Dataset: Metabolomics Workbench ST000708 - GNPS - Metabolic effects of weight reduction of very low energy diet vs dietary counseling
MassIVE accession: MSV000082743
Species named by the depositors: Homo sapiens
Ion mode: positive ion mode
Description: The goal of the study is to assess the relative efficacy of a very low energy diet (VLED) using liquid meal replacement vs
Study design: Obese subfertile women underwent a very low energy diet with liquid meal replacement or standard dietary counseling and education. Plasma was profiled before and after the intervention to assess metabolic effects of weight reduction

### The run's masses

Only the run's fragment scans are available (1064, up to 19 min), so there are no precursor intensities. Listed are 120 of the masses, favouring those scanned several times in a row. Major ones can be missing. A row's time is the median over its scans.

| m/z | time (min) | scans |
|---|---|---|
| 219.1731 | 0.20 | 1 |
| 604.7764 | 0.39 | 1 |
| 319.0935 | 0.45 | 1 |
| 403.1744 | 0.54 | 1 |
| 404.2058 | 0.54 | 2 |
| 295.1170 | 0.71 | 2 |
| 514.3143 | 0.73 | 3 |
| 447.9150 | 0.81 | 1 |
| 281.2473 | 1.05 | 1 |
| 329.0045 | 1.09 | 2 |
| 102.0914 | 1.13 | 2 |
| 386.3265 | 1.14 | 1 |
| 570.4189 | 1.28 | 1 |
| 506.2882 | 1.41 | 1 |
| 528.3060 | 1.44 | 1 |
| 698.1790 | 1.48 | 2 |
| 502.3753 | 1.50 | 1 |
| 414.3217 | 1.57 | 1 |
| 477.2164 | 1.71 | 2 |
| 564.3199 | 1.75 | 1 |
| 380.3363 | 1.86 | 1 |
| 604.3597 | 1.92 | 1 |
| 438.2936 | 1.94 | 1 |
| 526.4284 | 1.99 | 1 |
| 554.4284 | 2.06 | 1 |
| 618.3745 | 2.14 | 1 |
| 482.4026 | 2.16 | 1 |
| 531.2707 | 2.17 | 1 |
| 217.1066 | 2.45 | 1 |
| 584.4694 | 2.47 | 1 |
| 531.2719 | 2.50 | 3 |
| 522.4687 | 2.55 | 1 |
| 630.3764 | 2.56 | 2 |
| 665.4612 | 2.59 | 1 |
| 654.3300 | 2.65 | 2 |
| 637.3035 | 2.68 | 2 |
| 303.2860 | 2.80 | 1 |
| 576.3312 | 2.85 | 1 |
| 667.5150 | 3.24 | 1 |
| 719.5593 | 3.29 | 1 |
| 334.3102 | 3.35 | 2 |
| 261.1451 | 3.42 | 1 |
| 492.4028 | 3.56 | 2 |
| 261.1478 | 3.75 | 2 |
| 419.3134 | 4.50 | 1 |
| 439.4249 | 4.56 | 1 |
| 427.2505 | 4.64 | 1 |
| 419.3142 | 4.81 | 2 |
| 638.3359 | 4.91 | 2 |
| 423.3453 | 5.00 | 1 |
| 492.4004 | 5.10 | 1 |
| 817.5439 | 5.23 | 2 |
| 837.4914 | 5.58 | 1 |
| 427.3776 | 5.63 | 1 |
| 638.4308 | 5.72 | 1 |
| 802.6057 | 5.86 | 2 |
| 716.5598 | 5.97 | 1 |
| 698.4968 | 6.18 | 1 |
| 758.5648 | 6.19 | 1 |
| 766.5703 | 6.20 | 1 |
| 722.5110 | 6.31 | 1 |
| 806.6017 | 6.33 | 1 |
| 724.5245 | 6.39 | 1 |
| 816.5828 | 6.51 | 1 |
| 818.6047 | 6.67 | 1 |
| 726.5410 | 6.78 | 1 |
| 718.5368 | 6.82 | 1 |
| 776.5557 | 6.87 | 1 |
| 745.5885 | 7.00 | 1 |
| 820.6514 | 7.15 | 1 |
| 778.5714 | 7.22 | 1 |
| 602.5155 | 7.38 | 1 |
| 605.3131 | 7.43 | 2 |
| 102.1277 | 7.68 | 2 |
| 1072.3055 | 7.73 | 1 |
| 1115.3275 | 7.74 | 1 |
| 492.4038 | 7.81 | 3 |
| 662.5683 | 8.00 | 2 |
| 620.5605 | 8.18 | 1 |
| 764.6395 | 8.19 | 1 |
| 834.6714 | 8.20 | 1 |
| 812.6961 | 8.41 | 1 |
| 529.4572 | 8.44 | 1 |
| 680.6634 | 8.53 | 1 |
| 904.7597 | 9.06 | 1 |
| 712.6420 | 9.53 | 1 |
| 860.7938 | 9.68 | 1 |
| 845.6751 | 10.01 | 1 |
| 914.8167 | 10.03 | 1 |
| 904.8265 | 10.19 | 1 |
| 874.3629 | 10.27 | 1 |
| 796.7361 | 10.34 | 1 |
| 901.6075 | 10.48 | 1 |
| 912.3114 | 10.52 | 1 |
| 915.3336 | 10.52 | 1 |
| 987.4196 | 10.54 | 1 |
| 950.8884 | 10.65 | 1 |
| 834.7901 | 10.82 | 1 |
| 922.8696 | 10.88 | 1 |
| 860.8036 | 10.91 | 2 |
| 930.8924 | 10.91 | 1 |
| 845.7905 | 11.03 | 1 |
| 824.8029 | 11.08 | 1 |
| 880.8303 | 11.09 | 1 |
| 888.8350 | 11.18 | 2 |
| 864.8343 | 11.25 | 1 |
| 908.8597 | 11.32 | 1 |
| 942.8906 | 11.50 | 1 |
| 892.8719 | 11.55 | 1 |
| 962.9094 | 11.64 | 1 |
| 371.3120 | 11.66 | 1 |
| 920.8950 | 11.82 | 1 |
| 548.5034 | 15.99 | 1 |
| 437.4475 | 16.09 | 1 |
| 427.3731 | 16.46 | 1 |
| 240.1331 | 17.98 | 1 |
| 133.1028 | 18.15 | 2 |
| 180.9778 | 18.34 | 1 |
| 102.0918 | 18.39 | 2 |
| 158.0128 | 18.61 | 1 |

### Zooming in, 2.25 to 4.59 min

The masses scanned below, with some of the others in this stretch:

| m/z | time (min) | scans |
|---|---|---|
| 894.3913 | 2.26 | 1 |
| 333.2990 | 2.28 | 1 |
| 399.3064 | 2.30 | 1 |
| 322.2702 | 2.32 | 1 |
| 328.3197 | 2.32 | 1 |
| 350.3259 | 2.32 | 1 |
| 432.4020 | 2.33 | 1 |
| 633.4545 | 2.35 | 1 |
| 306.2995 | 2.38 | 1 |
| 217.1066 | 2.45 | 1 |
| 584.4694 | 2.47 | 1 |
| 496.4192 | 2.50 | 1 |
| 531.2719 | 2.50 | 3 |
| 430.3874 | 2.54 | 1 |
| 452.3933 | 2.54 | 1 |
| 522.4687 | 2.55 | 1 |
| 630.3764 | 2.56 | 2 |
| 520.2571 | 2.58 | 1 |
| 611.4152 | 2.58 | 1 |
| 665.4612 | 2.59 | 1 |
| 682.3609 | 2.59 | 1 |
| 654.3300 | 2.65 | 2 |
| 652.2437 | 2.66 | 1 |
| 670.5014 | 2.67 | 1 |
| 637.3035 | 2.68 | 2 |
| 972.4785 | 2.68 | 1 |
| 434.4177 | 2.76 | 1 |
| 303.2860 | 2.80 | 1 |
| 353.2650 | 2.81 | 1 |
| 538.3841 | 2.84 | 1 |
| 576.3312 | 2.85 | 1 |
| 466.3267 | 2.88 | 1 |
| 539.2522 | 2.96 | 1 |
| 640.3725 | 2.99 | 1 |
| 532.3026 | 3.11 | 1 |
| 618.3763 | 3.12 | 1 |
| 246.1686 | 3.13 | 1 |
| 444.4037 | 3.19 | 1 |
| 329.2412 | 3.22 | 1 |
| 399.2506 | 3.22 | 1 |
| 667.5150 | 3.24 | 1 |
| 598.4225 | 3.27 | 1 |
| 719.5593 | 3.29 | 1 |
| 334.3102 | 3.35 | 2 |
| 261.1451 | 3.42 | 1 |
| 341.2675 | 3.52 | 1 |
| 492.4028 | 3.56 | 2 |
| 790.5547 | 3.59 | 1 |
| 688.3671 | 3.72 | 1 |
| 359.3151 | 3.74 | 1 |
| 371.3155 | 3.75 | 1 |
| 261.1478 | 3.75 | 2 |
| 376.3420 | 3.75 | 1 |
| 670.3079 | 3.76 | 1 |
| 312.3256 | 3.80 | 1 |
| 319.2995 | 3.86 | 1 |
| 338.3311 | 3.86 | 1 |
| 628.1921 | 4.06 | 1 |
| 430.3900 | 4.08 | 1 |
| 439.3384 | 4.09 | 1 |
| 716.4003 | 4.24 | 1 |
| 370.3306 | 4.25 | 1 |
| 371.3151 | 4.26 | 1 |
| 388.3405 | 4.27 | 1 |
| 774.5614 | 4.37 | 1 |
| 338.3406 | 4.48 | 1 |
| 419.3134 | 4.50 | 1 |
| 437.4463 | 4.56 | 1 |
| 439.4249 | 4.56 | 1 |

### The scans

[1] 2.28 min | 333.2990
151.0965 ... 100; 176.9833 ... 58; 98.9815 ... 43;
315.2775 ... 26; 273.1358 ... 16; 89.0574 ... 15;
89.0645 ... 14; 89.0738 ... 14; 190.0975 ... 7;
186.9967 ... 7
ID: Composition C19H41O4+; not identified further. Another ion of the same compound would help confirm this.

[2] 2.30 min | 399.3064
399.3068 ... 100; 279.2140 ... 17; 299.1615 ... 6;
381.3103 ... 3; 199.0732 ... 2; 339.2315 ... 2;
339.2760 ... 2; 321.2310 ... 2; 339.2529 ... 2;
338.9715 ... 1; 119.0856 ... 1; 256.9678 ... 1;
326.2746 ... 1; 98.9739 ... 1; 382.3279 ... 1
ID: Best ion formula, uncertain: C21H44NaO5+. Another ion of the same compound would help confirm this.

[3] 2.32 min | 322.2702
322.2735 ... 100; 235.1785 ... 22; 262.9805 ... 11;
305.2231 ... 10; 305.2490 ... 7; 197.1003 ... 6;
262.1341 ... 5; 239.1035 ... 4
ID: Composition C18H37NNaO2+; not identified further. Another ion of the same compound would help confirm this.

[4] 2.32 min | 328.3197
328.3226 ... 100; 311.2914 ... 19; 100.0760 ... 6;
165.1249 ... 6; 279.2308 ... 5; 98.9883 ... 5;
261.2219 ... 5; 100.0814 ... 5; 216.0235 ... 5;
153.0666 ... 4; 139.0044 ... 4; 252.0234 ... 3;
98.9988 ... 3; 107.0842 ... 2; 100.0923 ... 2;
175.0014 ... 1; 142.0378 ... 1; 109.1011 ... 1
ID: Composition C20H42NO2+; not identified further.

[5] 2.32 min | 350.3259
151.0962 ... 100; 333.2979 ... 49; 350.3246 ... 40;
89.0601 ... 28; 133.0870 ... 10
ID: Tentatively 2-[2-(2-tridecoxyethoxy)ethoxy]ethanol, CCCCCCCCCCCCCOCCOCCOCCO or a related isomer (C19H40O4, [M+NH4]+). (p = 0.51).
Annotated peaks:
m/z 350.3246 precursor
m/z 333.2979 C19H41O4+ (loss of NH3)
m/z 151.0962 C6H15O4+

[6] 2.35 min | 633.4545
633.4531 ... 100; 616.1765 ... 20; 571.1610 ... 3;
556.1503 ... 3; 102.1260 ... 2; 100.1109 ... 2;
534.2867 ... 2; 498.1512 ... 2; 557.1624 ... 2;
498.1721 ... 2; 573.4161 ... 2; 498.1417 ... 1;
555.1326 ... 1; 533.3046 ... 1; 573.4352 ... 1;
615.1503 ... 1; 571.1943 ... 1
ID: Best ion formula, uncertain: C32H66NaO10+. Another ion of the same compound would help confirm this.

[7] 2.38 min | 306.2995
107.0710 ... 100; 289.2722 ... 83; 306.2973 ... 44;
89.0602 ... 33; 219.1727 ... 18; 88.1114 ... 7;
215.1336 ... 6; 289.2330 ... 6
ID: Likely formula C17H36O3 ([M+NH4]+, ion C17H40NO3+). (p = 0.94).
Annotated peaks:
m/z 306.2973 precursor
m/z 289.2722 C17H37O3+ (loss of NH3)
m/z 107.0710 C4H11O3+
Candidates for C17H36O3 [M+NH4]+, with the chance of each:
2-(2-tridecoxyethoxy)ethanol, CCCCCCCCCCCCCOCCOCCO: 0.44
2-[2-(11-methyldodecoxy)ethoxy]ethanol, CC(C)CCCCCCCCCCOCCOCCO: 0.03
other: 0.53

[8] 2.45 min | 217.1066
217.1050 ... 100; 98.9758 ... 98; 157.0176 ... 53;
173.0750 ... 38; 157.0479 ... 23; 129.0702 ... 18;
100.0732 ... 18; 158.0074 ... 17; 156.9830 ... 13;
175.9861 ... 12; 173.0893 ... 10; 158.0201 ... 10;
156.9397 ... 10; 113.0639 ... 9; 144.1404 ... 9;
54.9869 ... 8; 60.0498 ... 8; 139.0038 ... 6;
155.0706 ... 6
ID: Best ion formula, uncertain: C10H17O5+. This spectrum alone may not be enough to confirm it. Much of the strong signal is not assigned to this ion.

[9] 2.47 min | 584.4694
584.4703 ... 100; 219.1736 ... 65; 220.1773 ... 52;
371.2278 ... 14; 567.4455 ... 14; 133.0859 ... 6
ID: Tentatively CCCCCCCCCCCCCCOCCOCCOCCOCCOCCOCCOCCOCCO or a related isomer (C30H62O9, [M+NH4]+). A better scan would help confirm this. (p = 0.61).
Annotated peaks:
m/z 584.4703 precursor
m/z 567.4455 C30H63O9+ (loss of NH3)
m/z 371.2278 C16H35O9+
m/z 219.1736 C15H23O+
m/z 133.0859 C6H13O3+

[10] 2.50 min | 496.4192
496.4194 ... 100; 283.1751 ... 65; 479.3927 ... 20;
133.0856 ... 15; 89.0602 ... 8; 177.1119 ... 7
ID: Likely formula C26H54O7 ([M+NH4]+, ion C26H58NO7+). (p = 0.99). Class: Organooxygen compounds.
Annotated peaks:
m/z 496.4194 precursor
m/z 479.3927 C26H55O7+ (loss of NH3)
m/z 283.1751 C12H27O7+

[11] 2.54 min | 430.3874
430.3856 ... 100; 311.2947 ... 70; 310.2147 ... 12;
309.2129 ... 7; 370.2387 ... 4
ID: Composition C25H52NO4+; not identified further. A better scan would help confirm this. (p = 0.95).
Annotated peaks:
m/z 430.3856 precursor
m/z 311.2947 C20H39O2+
Candidates, with the chance of each:
2-[2-[2-(methylamino)ethoxy]ethoxy]ethyl octadecanoate, CCCCCCCCCCCCCCCCCC(=O)OCCOCCOCCNC as [M+H]+: 0.06
bis(2-hydroxyethyl)-methyl-(2-octadecanoyloxyethyl)azanium, CCCCCCCCCCCCCCCCCC(=O)OCC[N+](C)(CCO)CCO as [M]+: 0.04
other: 0.90

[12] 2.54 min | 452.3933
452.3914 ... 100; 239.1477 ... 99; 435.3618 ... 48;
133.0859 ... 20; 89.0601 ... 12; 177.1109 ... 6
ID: Likely formula C24H50O6 ([M+NH4]+, ion C24H54NO6+). (p = 0.98).
Annotated peaks:
m/z 452.3914 precursor
m/z 239.1477 C10H23O6+
Candidates for C24H50O6 [M+NH4]+, with the chance of each:
CCCCCCCCCCCCCCOCCOCCOCCOCCOCCO: 0.43
CCCCCCCCCCCCC(C)OCCOCCOCCOCCOCCO (in silico): 0.05
other: 0.52

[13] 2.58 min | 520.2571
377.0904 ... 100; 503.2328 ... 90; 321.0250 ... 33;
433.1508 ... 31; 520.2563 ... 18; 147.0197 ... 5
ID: Formula C28H39N3O4 ([M+K]+), rings plus double bonds: 11. No structure assigned.
Annotated peaks:
m/z 520.2563 precursor
m/z 503.2328 C28H36KN2O4+ (loss of NH3)
m/z 433.1508 C23H26KN2O4+ (loss of C5H13N)
m/z 377.0904 C19H18KN2O4+
m/z 321.0250 C15H10KN2O4+

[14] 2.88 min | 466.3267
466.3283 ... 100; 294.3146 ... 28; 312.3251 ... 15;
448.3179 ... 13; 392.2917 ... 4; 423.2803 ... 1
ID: Likely formula C23H48NO6P ([M+H]+, ion C23H49NO6P+). (p = 0.98).
Annotated peaks:
m/z 466.3283 precursor
m/z 448.3179 C23H47NO5P+ (loss of H2O)
m/z 392.2917 C20H43NO4P+ (loss of C3H6O2)
m/z 312.3251 C20H42NO+
m/z 294.3146 C20H40N+

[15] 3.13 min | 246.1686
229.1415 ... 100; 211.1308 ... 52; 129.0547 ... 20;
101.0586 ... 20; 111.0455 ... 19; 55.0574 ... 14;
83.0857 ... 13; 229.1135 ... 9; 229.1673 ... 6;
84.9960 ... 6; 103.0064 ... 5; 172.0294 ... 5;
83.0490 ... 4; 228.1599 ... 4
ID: Best ion formula, uncertain: C12H24NO4+. This spectrum alone may not be enough to confirm it. (p = 0.63).
Annotated peaks:
m/z 229.1415 C12H21O4+ (loss of NH3)
m/z 228.1599 C12H22NO3+ (loss of H2O)
m/z 129.0547 C6H9O3+
m/z 101.0586 C5H9O2+
m/z 83.0857 C6H11+
m/z 83.0490 C5H7O+

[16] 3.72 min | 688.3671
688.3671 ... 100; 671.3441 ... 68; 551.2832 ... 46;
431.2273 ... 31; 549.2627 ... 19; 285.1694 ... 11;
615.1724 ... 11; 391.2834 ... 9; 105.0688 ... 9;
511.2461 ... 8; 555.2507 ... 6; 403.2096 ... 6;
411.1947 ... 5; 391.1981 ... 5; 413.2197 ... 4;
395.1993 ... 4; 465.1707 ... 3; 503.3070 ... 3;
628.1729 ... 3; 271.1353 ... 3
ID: Losses from the precursor: NH3 to 671.3441.

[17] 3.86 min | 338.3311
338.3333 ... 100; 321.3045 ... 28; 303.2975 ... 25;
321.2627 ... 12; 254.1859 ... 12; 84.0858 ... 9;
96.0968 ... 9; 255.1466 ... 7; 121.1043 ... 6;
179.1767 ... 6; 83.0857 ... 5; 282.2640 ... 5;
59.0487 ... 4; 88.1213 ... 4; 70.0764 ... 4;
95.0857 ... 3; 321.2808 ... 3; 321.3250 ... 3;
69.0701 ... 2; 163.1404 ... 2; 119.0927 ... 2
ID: Losses from the precursor: NH3 to 321.3045. By mass alone: 95.0857 C7H11+, 83.0857 C6H11+, 69.0701 C5H9+, 59.0487 C3H7O+.

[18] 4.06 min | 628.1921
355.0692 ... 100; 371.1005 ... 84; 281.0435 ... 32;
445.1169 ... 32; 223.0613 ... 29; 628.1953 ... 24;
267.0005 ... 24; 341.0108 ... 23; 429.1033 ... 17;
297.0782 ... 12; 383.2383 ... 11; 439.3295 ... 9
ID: Reads as siloxane background ion. (p = 0.95)

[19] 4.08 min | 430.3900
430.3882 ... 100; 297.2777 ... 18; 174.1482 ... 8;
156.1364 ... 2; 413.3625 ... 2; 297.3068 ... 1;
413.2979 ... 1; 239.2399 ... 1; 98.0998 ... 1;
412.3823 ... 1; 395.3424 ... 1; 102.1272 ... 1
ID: Likely formula C25H51NO4 ([M+H]+, ion C25H52NO4+). (p = 0.95).
Annotated peaks:
m/z 430.3882 precursor
m/z 413.3625 C25H49O4+ (loss of NH3)
m/z 297.2777 C19H37O2+
m/z 174.1482 C9H20NO2+
m/z 102.1272 C6H16N+
Candidates for C25H51NO4 [M+H]+, with the chance of each:
CCCCCCCCCCCCCCCC(=O)OC(C)CN(CC(C)O)CC(C)O (in silico): 0.17
other: 0.83

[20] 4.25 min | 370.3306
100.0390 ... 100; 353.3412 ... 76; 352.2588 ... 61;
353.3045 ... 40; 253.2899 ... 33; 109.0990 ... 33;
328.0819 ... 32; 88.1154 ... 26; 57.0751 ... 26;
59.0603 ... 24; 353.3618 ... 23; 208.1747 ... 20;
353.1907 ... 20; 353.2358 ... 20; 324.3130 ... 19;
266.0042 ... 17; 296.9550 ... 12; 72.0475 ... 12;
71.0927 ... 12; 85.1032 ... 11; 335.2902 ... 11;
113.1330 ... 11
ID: Losses from the precursor: NH3 to 353.3045. By mass alone: 113.1330 C8H17+, 100.0390 C4H6NO2+, 59.0603 C2H7N2+.

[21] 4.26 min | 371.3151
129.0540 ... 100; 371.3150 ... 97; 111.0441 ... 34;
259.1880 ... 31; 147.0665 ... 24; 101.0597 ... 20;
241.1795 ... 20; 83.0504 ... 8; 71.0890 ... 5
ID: Di(2-ethylhexyl) adipate, C22H42O4, [M+H]+, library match (level 2). SMILES O=C(CCCCC(=O)OCC(CC)CCCC)OCC(CC)CCCC.
Annotated peaks:
m/z 371.3150 precursor
m/z 241.1795 C14H25O3+ from *C(=O)CCCCC(=O)OCC(CC)CCCC
m/z 129.0540 C6H9O3+
m/z 111.0441 C6H7O2+
m/z 101.0597 C5H9O2+

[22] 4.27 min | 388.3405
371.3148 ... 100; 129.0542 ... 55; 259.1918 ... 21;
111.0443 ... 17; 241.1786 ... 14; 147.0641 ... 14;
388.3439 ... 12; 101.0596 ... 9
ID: Appears at about the same time as scan 21, and together they fit one molecule, C22H42O4, as [M+H]+ there and [M+NH4]+ here. That would make the ion C22H46NO4+.
Annotated peaks:
m/z 388.3439 precursor
m/z 371.3148 C22H43O4+ (loss of NH3)
m/z 259.1918 C14H27O4+
m/z 147.0641 C6H11O4+
m/z 129.0542 C6H9O3+
m/z 111.0443 C6H7O2+
m/z 101.0596 C5H9O2+

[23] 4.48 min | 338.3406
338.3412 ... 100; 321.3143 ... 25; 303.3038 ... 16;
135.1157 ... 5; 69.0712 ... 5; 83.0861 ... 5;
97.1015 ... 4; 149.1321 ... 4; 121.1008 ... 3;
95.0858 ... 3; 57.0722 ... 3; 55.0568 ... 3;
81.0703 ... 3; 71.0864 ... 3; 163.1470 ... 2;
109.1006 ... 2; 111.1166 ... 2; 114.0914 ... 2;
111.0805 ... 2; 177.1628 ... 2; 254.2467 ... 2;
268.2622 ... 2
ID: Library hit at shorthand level: FA 22:1 amide | C22H43NO | [M+H]+.
Annotated peaks:
m/z 338.3412 precursor
m/z 321.3143 C22H41O+ (loss of NH3)
m/z 303.3038 C22H39+ (loss of H2O + NH3)
m/z 254.2467 C16H32NO+ (loss of C6H12)
m/z 177.1628 C13H21+
m/z 163.1470 C12H19+
m/z 149.1321 C11H17+
m/z 135.1157 C10H15+
m/z 121.1008 C9H13+
m/z 114.0914 C6H12NO+
m/z 111.1166 C8H15+
m/z 111.0805 C7H11O+
m/z 109.1006 C8H13+
m/z 97.1015 C7H13+
m/z 95.0858 C7H11+
m/z 83.0861 C6H11+
m/z 81.0703 C6H9+
m/z 71.0864 C5H11+

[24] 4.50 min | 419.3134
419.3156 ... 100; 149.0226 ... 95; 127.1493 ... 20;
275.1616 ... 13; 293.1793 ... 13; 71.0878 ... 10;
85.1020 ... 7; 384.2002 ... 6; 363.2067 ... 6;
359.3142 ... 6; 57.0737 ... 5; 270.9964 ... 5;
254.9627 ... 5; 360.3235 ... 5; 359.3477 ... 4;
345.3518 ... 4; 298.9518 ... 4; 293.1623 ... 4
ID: Likely formula C26H42O4 ([M+H]+, ion C26H43O4+). A better scan would help confirm this. (p = 0.84).
Annotated peaks:
m/z 419.3156 precursor
m/z 149.0226 C8H5O3+
m/z 85.1020 C6H13+
Candidates for C26H42O4 [M+H]+, with the chance of each:
Diisononyl phthalate, CC(C)CCCCCCOC(=O)c1ccccc1C(=O)OCCCCCCC(C)C: 0.21
Bis(3,5,5-trimethylhexyl) phthalate, CC(CCOC(=O)c1ccccc1C(=O)OCCC(C)CC(C)(C)C)CC(C)(C)C: 0.09
bis(4,6-dimethylheptyl) benzene-1,2-dicarboxylate, CC(C)CC(C)CCCOC(=O)c1ccccc1C(=O)OCCCC(C)CC(C)C: 0.04
bis(4,5,5-trimethylhexyl) benzene-1,2-dicarboxylate, CC(CCCOC(=O)c1ccccc1C(=O)OCCCC(C)C(C)(C)C)C(C)(C)C: 0.03
other: 0.63

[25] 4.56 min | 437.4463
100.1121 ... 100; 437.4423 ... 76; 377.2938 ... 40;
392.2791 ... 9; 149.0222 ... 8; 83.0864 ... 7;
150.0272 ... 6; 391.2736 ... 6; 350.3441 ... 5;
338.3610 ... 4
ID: Likely formula C28H56N2O ([M+H]+, ion C28H57N2O+). (p = 0.95).
Annotated peaks:
m/z 437.4423 precursor
m/z 100.1121 C6H14N+
m/z 83.0864 C6H11+

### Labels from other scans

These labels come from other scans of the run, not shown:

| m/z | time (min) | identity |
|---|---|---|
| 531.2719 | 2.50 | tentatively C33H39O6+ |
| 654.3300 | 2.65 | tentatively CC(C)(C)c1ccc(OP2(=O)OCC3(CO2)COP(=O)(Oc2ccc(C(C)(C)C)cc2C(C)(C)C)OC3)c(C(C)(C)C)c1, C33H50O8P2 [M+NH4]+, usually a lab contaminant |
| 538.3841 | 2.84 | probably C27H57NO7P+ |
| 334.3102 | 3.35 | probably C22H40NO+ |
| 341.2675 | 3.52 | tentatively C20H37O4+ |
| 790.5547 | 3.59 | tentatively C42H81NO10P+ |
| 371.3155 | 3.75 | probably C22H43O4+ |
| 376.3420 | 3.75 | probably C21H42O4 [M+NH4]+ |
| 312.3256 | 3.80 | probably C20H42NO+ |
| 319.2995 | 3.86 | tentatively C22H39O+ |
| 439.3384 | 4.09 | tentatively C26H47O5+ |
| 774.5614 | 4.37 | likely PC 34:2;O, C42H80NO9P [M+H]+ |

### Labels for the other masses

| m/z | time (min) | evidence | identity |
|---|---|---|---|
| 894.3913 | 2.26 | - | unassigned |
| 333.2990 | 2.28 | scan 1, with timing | probably [M+H]+ of the molecule that gives 350.3259 (tentatively 2-[2-(2-tridecoxyethoxy)ethoxy]ethanol or an isomer), usually a lab contaminant |
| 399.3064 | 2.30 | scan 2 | tentatively C21H44NaO5+ |
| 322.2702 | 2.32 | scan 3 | probably C18H37NNaO2+ |
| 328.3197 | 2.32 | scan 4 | probably C20H42NO2+ |
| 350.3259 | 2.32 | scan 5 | tentatively 2-[2-(2-tridecoxyethoxy)ethoxy]ethanol or an isomer, C19H40O4 [M+NH4]+, usually a lab contaminant |
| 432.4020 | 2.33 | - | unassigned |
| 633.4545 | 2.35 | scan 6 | tentatively C32H66NaO10+ |
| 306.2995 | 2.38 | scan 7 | probably C17H36O3 [M+NH4]+, in a PEG-type series, so probably a contaminant |
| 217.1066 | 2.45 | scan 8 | tentatively C10H17O5+ (the spectrum may be mixed) |
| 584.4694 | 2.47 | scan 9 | tentatively CCCCCCCCCCCCCCOCCOCCOCCOCCOCCOCCOCCOCCO or an isomer, C30H62O9 [M+NH4]+, usually a lab contaminant |
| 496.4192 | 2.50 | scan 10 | probably C26H54O7 [M+NH4]+, in a PEG-type series, so probably a contaminant |
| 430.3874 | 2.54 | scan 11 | probably C25H52NO4+ |
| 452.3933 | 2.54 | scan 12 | probably C24H50O6 [M+NH4]+, in a PEG-type series, so probably a contaminant |
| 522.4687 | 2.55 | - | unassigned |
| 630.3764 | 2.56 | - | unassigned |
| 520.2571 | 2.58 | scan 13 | probably C28H39N3O4 [M+K]+ |
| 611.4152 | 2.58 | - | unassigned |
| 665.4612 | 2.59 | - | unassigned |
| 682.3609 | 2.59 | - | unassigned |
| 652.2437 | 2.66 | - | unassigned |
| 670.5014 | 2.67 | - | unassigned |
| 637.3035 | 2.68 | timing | probably [M+H]+ of the molecule that gives 654.3300 (C33H50O8P2), usually a lab contaminant |
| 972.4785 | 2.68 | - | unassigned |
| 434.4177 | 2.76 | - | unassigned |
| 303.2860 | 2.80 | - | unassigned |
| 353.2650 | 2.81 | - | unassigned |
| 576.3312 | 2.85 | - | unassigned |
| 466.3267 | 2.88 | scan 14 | probably C23H48NO6P [M+H]+ |
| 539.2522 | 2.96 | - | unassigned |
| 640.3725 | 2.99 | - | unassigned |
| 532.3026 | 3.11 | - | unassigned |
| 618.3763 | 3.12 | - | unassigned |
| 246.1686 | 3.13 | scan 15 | tentatively C12H24NO4+ |
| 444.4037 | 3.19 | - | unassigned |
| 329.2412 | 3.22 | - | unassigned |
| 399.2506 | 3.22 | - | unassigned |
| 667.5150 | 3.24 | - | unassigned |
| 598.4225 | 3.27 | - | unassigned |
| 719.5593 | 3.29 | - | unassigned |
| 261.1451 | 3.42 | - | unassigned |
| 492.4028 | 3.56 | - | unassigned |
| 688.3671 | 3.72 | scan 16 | unassigned |
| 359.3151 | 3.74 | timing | probably [M+H]+ of the molecule that gives 376.3420 (C21H42O4) |
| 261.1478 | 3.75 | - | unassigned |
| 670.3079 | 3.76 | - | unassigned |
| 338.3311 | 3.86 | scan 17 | unassigned |
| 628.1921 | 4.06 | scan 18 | probably a siloxane background ion |
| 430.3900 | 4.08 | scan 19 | probably C25H51NO4 [M+H]+ |
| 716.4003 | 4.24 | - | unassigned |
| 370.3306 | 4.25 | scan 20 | unassigned |
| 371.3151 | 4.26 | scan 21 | putatively Di(2-ethylhexyl) adipate, C22H42O4 [M+H]+, usually a lab contaminant |
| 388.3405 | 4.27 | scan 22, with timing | probably [M+NH4]+ of the molecule that gives 371.3151 (putatively Di(2-ethylhexyl) adipate), usually a lab contaminant |
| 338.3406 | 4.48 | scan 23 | putatively FA 22:1 amide, C22H43NO [M+H]+, usually a lab contaminant |
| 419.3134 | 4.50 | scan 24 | probably C26H42O4 [M+H]+ |
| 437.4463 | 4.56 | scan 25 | probably C28H56N2O [M+H]+ |
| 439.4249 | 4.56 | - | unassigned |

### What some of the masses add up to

- At 2.32 min, 2 masses probably come from one molecule, tentatively 2-[2-(2-tridecoxyethoxy)ethoxy]ethanol or an isomer (C19H40O4), usually a lab contaminant: 350.3259 [M+NH4]+ and 333.2990 [M+H]+.
- At 2.65 min, 2 masses probably come from one molecule, tentatively CC(C)(C)c1ccc(OP2(=O)OCC3(CO2)COP(=O)(Oc2ccc(C(C)(C)C)cc2C(C)(C)C)OC3)c(C(C)(C)C)c1 (C33H50O8P2), usually a lab contaminant: 654.3300 [M+NH4]+ and 637.3035 [M+H]+.
- At 3.75 min, 2 masses probably come from one molecule, C21H42O4: 376.3420 [M+NH4]+ and 359.3151 [M+H]+.
- At 4.26 min, 2 masses probably come from one molecule, putatively Di(2-ethylhexyl) adipate (C22H42O4), usually a lab contaminant: 371.3151 [M+H]+ and 388.3405 [M+NH4]+.